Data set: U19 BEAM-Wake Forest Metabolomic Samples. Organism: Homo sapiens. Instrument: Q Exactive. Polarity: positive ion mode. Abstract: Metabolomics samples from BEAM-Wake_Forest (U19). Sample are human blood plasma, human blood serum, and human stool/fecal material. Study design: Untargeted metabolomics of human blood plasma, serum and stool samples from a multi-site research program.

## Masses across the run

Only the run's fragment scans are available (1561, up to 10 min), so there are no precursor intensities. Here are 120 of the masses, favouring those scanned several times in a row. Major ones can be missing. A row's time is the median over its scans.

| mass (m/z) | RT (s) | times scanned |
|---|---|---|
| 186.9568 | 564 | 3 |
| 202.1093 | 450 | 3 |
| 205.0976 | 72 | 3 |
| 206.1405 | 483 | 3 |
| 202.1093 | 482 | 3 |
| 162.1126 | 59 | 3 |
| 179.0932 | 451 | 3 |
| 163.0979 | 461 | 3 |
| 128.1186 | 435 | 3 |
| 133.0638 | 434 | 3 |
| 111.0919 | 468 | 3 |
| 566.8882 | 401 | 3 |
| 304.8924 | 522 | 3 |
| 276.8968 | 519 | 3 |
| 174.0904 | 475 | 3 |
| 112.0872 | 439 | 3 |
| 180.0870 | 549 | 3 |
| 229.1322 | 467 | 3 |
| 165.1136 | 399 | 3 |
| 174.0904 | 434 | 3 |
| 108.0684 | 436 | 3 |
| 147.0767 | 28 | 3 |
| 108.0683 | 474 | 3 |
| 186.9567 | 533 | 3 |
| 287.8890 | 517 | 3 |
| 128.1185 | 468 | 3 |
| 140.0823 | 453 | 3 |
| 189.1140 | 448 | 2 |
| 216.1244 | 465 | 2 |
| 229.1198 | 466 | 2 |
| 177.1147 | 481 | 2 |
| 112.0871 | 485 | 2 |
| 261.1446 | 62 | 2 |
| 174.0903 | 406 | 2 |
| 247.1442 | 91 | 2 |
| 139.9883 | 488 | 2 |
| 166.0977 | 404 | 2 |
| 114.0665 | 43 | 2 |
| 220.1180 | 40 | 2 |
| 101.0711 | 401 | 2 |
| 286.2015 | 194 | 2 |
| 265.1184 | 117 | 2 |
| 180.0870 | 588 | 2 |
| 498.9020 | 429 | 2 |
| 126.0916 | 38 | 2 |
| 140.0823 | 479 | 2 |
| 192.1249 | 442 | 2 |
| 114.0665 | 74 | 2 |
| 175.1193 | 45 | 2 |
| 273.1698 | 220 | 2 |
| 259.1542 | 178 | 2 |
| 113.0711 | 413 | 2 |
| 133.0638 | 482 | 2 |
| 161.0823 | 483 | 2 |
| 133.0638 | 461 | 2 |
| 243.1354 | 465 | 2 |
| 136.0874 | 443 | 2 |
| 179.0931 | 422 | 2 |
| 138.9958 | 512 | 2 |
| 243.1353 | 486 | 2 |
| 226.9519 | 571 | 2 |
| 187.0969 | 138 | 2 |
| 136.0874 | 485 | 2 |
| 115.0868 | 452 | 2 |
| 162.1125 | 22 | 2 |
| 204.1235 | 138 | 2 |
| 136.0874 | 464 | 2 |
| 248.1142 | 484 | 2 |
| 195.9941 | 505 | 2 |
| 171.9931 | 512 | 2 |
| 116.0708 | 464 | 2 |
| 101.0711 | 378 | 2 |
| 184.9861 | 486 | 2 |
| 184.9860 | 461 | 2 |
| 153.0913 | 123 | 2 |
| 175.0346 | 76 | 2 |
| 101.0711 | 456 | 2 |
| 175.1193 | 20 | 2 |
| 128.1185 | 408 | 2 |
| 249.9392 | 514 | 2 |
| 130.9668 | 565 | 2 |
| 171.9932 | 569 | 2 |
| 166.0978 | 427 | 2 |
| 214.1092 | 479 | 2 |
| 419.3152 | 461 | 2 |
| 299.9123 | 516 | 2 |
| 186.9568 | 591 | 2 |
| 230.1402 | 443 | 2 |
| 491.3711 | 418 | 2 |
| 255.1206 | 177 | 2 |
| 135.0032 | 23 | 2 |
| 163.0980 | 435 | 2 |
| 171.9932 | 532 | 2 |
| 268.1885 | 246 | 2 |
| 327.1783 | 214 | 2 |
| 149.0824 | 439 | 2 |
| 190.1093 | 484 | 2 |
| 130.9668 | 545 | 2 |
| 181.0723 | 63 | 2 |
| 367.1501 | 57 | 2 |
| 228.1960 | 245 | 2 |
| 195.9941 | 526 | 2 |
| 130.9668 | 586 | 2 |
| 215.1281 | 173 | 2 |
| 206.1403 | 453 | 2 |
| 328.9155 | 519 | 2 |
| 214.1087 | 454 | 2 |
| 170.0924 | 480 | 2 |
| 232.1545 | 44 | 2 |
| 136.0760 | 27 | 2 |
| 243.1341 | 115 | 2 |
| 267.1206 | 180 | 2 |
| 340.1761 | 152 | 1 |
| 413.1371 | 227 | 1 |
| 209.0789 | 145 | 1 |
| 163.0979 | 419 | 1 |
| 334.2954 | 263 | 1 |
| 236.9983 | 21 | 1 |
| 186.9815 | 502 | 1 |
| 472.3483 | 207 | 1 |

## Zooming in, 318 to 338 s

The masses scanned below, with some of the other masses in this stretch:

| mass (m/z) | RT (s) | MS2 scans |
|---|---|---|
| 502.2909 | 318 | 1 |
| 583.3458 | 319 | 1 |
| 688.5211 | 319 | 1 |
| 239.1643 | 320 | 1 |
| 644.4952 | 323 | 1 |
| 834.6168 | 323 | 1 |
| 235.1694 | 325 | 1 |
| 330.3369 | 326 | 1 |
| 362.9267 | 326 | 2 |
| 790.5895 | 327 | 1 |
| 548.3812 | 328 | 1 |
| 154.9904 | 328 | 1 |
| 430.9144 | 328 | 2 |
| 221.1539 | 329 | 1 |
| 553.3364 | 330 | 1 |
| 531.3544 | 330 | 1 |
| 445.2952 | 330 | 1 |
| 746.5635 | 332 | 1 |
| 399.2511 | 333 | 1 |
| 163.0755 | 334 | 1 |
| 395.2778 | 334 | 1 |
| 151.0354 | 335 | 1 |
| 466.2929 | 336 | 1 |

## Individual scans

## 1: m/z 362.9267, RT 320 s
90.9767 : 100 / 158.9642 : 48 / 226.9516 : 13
Likely salt cluster ion. Confidence 0.94.

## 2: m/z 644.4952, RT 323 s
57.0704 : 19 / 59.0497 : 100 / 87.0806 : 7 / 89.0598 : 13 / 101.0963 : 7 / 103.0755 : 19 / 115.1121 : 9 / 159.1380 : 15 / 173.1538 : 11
C32H70NO11+; most likely C32H66O11 as [M+NH4]+. No structure assigned. Confidence 0.91. Class: Organooxygen compounds.
Peaks: 173.1538: C10H21O2+; 159.1380: C9H19O2+; 115.1121: C7H15O+; 103.0755: C5H11O2+; 101.0963: C6H13O+; 89.0598: C4H9O2+; 87.0806: C5H11O+; 59.0497: C3H7O+; 57.0704: C4H9+

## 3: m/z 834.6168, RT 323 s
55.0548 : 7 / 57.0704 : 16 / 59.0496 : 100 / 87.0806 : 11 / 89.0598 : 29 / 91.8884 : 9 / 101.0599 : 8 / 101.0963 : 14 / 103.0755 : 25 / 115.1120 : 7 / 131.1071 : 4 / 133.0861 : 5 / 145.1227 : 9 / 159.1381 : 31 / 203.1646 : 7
C41H88NO15+; most likely C41H84O15 as [M+NH4]+. No structure assigned. Confidence 0.75.
Peaks: 203.1646: C11H23O3+; 159.1381: C9H19O2+; 145.1227: C8H17O2+; 133.0861: C6H13O3+; 131.1071: C7H15O2+; 115.1120: C7H15O+; 103.0755: C5H11O2+; 101.0963: C6H13O+; 101.0599: C5H9O2+; 89.0598: C4H9O2+; 87.0806: C5H11O+; 59.0496: C3H7O+; 57.0704: C4H9+; 55.0548: C4H7+

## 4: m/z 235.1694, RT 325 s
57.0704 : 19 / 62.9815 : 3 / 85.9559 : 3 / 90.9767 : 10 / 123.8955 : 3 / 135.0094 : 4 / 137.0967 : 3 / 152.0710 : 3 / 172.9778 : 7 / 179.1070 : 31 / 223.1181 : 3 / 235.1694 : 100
[M+H]+ of C15H22O2, probably 3,5-Ditert-butyl-4-hydroxybenzaldehyde, CC(C)(C)c1cc(C=O)cc(C(C)(C)C)c1O. Confidence 0.82.
Peaks: 235.1694: C15H23O2+ (precursor); 179.1070: C11H15O2+ (*c1cc(C=O)cc(C(C)(C)C)c1O); 137.0967: C9H13O+ (loss of C6H10O); 57.0704: C4H9+ (*C(C)(C)C)
Chance of each structure for C15H22O2 [M+H]+: 3,5-Ditert-butyl-4-hydroxybenzaldehyde, CC(C)(C)c1cc(C=O)cc(C(C)(C)C)c1O 0.82; 3,5-Di-tert-butylsalicylaldehyde, CC(C)(C)c1cc(C=O)c(O)c(C(C)(C)C)c1 0.08; not listed 0.10

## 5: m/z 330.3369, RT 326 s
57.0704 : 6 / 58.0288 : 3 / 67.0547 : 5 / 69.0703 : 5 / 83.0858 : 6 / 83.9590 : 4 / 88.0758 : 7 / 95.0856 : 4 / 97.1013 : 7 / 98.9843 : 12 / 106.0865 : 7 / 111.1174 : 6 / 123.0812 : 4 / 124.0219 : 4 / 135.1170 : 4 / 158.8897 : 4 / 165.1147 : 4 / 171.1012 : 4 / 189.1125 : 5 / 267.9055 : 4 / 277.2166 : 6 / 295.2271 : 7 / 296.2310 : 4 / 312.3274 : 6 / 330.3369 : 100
Best ion formula, uncertain: C20H44NO2+. Confidence 0.70.
Peaks: 330.3369: C20H44NO2+ (precursor); 312.3274: C20H42NO+ (loss of H2O); 135.1170: C10H15+; 111.1174: C8H15+; 106.0865: C4H12NO2+; 97.1013: C7H13+; 95.0856: C7H11+; 88.0758: C4H10NO+; 83.0858: C6H11+; 69.0703: C5H9+; 67.0547: C5H7+; 58.0288: C2H4NO+; 57.0704: C4H9+

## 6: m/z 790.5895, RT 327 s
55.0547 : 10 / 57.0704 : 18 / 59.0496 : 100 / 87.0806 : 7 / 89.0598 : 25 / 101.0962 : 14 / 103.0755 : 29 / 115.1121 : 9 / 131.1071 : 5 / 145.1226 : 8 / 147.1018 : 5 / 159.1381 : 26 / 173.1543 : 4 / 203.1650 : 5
C39H84NO14+; most likely C39H80O14 as [M+NH4]+. No structure assigned. Confidence 0.79. Class: Organooxygen compounds.
Peaks: 203.1650: C11H23O3+; 173.1543: C10H21O2+; 159.1381: C9H19O2+; 147.1018: C7H15O3+; 145.1226: C8H17O2+; 131.1071: C7H15O2+; 115.1121: C7H15O+; 103.0755: C5H11O2+; 101.0962: C6H13O+; 89.0598: C4H9O2+; 87.0806: C5H11O+; 59.0496: C3H7O+; 57.0704: C4H9+; 55.0547: C4H7+

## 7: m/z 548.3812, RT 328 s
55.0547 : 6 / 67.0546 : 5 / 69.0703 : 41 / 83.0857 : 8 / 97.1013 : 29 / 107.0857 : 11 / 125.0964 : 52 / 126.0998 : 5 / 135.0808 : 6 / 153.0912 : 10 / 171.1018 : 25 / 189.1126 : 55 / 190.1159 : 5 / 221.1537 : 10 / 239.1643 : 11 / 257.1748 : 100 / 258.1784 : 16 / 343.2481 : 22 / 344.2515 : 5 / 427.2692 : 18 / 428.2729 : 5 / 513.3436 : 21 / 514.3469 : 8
C28H54NO9+; most likely C28H50O9 as [M+NH4]+. No structure assigned. Confidence 0.76.
Peaks: 513.3436: C28H49O8+ (loss of H2O + NH3); 343.2481: C19H35O5+; 257.1748: C14H25O4+; 239.1643: C14H23O3+; 221.1537: C14H21O2+; 189.1126: C9H17O4+; 171.1018: C9H15O3+; 153.0912: C9H13O2+; 135.0808: C9H11O+; 125.0964: C8H13O+; 107.0857: C8H11+; 97.1013: C7H13+; 83.0857: C6H11+; 69.0703: C5H9+; 67.0546: C5H7+; 55.0547: C4H7+

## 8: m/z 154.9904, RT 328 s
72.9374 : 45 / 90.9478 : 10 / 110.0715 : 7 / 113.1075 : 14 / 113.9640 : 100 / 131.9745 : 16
Likely inorganic or metal-containing ion. Confidence 0.80.

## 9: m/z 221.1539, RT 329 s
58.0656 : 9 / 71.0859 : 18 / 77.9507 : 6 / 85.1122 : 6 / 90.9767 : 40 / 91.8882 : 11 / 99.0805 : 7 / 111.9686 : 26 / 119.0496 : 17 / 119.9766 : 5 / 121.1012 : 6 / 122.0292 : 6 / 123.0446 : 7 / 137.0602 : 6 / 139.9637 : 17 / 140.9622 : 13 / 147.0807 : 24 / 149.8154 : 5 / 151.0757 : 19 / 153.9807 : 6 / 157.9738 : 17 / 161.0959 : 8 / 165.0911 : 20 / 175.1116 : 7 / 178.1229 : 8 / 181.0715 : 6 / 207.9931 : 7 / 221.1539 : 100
Best ion formula, uncertain: C14H21O2+.

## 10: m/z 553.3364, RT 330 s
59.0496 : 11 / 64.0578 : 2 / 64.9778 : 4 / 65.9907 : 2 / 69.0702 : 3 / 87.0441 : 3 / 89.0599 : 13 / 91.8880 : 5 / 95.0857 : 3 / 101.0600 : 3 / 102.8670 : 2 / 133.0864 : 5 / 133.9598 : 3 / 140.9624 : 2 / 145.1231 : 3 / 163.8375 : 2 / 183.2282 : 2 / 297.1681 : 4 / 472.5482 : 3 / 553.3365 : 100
Appears at about the same time as scan 7, and together they fit one molecule, C28H50O9, as [M+NH4]+ there and [M+Na]+ here. That would make the ion C28H50NaO9+.
Peaks: 553.3365: C28H50NaO9+ (precursor); 297.1681: C14H26NaO5+; 145.1231: C8H17O2+; 133.0864: C6H13O3+; 101.0600: C5H9O2+; 95.0857: C7H11+; 89.0599: C4H9O2+; 87.0441: C4H7O2+; 69.0702: C5H9+; 59.0496: C3H7O+

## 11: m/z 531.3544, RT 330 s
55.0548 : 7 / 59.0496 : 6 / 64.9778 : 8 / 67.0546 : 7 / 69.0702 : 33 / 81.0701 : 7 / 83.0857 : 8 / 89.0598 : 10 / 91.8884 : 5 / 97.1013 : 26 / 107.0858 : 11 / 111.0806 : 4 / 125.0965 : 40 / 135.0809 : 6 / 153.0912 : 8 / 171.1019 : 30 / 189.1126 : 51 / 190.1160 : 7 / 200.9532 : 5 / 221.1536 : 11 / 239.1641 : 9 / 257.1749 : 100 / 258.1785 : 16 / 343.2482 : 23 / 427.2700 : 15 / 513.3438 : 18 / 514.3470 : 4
Appears at about the same time as scan 7, and the two masses fit one molecule, C28H50O9, as [M+NH4]+ there and [M+H]+ here. That would make the ion C28H51O9+.
Peaks: 513.3438: C28H49O8+ (loss of H2O); 427.2700: C23H39O7+; 343.2482: C19H35O5+; 257.1749: C14H25O4+; 239.1641: C14H23O3+; 221.1536: C14H21O2+; 189.1126: C9H17O4+; 171.1019: C9H15O3+; 153.0912: C9H13O2+; 135.0809: C9H11O+; 125.0965: C8H13O+; 111.0806: C7H11O+; 107.0858: C8H11+; 97.1013: C7H13+; 89.0598: C4H9O2+; 83.0857: C6H11+; 81.0701: C6H9+; 69.0702: C5H9+; 67.0546: C5H7+; 59.0496: C3H7O+; 55.0548: C4H7+
Chance of each structure for C28H50O9 [M+H]+: CC(C)(CO)COC(=O)CCCCCCCC(=O)OCC(C)(C)COC(=O)CCCCCCCC(=O)O (in silico) 0.10; not listed 0.90

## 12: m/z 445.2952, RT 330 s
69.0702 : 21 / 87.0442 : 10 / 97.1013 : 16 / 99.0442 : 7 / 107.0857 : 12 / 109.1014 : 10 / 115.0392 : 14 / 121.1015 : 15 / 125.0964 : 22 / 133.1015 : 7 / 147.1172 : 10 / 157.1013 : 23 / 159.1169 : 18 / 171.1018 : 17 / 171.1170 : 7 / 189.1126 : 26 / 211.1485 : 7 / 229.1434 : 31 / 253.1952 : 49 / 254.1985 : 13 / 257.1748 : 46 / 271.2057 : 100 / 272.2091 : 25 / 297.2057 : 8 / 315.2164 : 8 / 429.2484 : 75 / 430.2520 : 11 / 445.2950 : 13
C27H41O5+; most likely C27H40O5 as [M+H]+. No structure assigned. Confidence 0.95. Class: Steroids and steroid derivatives.
Peaks: 445.2950: C27H41O5+ (precursor); 315.2164: C17H31O5+; 297.2057: C17H29O4+; 271.2057: C19H27O+; 257.1748: C14H25O4+; 253.1952: C19H25+; 229.1434: C12H21O4+; 211.1485: C16H19+; 189.1126: C9H17O4+; 171.1170: C13H15+; 171.1018: C9H15O3+; 159.1169: C12H15+; 157.1013: C12H13+; 147.1172: C11H15+; 133.1015: C10H13+; 125.0964: C8H13O+; 121.1015: C9H13+; 115.0392: C5H7O3+; 109.1014: C8H13+; 107.0857: C8H11+; 99.0442: C5H7O2+; 97.1013: C7H13+; 87.0442: C4H7O2+; 69.0702: C5H9+

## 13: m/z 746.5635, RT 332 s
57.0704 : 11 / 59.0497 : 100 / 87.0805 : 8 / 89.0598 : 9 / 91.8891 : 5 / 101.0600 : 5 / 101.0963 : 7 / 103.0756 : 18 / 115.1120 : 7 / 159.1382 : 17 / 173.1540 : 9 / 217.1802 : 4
C37H80NO13+; most likely C37H76O13 as [M+NH4]+. No structure assigned. Confidence 0.74. Class: Organooxygen compounds.
Peaks: 217.1802: C12H25O3+; 173.1540: C10H21O2+; 159.1382: C9H19O2+; 115.1120: C7H15O+; 103.0756: C5H11O2+; 101.0963: C6H13O+; 101.0600: C5H9O2+; 89.0598: C4H9O2+; 87.0805: C5H11O+; 59.0497: C3H7O+; 57.0704: C4H9+

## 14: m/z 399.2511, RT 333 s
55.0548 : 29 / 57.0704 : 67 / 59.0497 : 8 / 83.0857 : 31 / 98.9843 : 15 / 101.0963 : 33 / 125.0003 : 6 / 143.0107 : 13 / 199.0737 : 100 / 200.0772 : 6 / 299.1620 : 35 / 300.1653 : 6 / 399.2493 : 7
Best structure, with high confidence: Tri(butoxyethyl)phosphate, CCCCOCCOP(=O)(OCCOCCCC)OCCOCCCC (C18H39O7P, [M+H]+). Confidence 0.96. Class: Organic phosphoric acids and derivatives.
Peaks: 399.2493: C18H40O7P+ (precursor); 299.1620: C12H28O6P+ (*OP(=O)(OCCOCCCC)OCCOCCCC); 199.0737: C6H16O5P+; 143.0107: C2H8O5P+; 125.0003: C2H6O4P+; 101.0963: C6H13O+ (*CCOCCCC); 98.9843: H4O4P+; 83.0857: C6H11+; 59.0497: C3H7O+; 57.0704: C4H9+ (*CCCC); 55.0548: C4H7+
Chance of each structure for C18H39O7P [M+H]+: Tri(butoxyethyl)phosphate, CCCCOCCOP(=O)(OCCOCCCC)OCCOCCCC 0.96; not listed 0.04

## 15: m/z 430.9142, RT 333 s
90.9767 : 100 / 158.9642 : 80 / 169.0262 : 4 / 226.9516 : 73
Likely salt cluster ion. Confidence 0.84.

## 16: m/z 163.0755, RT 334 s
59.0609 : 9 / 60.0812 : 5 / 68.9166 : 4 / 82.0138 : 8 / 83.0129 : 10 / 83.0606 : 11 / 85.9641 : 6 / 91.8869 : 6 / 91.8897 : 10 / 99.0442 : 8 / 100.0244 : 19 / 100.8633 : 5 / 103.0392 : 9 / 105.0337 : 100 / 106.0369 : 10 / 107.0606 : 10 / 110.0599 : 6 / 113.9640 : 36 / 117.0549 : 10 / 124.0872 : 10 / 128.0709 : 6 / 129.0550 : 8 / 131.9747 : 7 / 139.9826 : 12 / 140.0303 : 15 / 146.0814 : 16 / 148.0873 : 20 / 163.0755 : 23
Ion formula C10H11O2+; adduct and structure open.

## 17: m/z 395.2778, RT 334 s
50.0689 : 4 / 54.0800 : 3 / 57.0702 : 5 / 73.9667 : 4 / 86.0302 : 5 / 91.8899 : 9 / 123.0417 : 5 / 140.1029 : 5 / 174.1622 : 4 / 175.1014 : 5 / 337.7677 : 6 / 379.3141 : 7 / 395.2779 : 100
Best ion formula, uncertain: C21H40NaO5+. This ion alone may not settle the call.

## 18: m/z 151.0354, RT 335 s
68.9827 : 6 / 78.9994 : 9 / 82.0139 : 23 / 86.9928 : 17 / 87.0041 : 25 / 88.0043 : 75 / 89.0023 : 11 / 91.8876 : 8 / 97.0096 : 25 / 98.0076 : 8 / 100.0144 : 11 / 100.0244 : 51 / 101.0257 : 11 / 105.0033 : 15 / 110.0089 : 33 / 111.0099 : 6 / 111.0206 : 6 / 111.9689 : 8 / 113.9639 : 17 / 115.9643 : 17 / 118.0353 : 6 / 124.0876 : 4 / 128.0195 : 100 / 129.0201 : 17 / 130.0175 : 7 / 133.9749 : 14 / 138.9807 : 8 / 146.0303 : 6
Likely magnesium adduct ion: MgC5H7N2O2+. A better scan would help confirm this. Confidence 0.77.

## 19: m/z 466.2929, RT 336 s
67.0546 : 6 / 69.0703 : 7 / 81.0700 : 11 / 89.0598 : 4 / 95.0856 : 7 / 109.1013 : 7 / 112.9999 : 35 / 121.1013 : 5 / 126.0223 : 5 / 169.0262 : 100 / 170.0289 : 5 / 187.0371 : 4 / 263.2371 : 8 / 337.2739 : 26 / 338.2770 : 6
Tentatively CCCCCC=CCC=CCCCCCCCC(=O)OCC(O)COP(=O)(O)OC or a related isomer (C22H41O7P, [M+NH4]+). Confidence 0.57. Class: Glycerophospholipids.
Peaks: 337.2739: C21H37O3+; 263.2371: C18H31O+; 187.0371: C4H12O6P+; 169.0262: C4H10O5P+; 121.1013: C9H13+; 112.9999: CH6O4P+; 109.1013: C8H13+; 95.0856: C7H11+; 89.0598: C4H9O2+; 81.0700: C6H9+; 69.0703: C5H9+; 67.0546: C5H7+

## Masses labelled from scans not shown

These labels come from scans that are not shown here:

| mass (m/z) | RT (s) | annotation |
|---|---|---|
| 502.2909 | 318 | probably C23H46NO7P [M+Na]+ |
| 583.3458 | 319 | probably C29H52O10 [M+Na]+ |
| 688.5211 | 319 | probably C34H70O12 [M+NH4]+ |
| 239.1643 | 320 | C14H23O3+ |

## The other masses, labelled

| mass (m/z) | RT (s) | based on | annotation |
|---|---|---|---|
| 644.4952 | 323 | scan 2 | probably C32H66O11 [M+NH4]+ |
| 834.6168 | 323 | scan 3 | probably C41H84O15 [M+NH4]+ |
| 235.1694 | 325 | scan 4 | likely 3,5-Ditert-butyl-4-hydroxybenzaldehyde, C15H22O2 [M+H]+, usually a lab contaminant |
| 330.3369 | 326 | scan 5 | tentatively C20H44NO2+ |
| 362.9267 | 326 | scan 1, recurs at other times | probably a salt cluster ion (perhaps background, or a peak's tail) |
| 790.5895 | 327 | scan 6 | probably C39H80O14 [M+NH4]+ |
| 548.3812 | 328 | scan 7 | probably C28H50O9 [M+NH4]+ |
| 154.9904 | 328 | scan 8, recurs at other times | probably an inorganic or metal-containing ion (perhaps background, or a peak's tail) |
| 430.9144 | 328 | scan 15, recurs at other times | probably a salt cluster ion (perhaps background, or a peak's tail) |
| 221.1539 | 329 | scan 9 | tentatively C14H21O2+ |
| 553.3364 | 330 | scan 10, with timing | probably [M+Na]+ of the molecule that gives 548.3812 (C28H50O9) |
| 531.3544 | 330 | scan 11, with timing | probably [M+H]+ of the molecule that gives 548.3812 (C28H50O9) |
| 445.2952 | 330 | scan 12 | probably C27H40O5 [M+H]+ |
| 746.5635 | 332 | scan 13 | probably C37H76O13 [M+NH4]+ |
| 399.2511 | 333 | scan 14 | Tri(butoxyethyl)phosphate, C18H39O7P [M+H]+, usually a lab contaminant |
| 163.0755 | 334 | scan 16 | probably C10H11O2+ |
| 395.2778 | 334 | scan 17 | tentatively C21H40NaO5+ |
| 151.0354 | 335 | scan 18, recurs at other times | probably a magnesium adduct ion (perhaps background, or a peak's tail) |
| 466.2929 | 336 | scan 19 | tentatively CCCCCC=CCC=CCCCCCCCC(=O)OCC(O)COP(=O)(O)OC or an isomer, C22H41O7P [M+NH4]+ |

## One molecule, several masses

- At 328 s, 3 masses probably come from one molecule, C28H50O9: 548.3812 [M+NH4]+, 531.3544 [M+H]+ and 553.3364 [M+Na]+.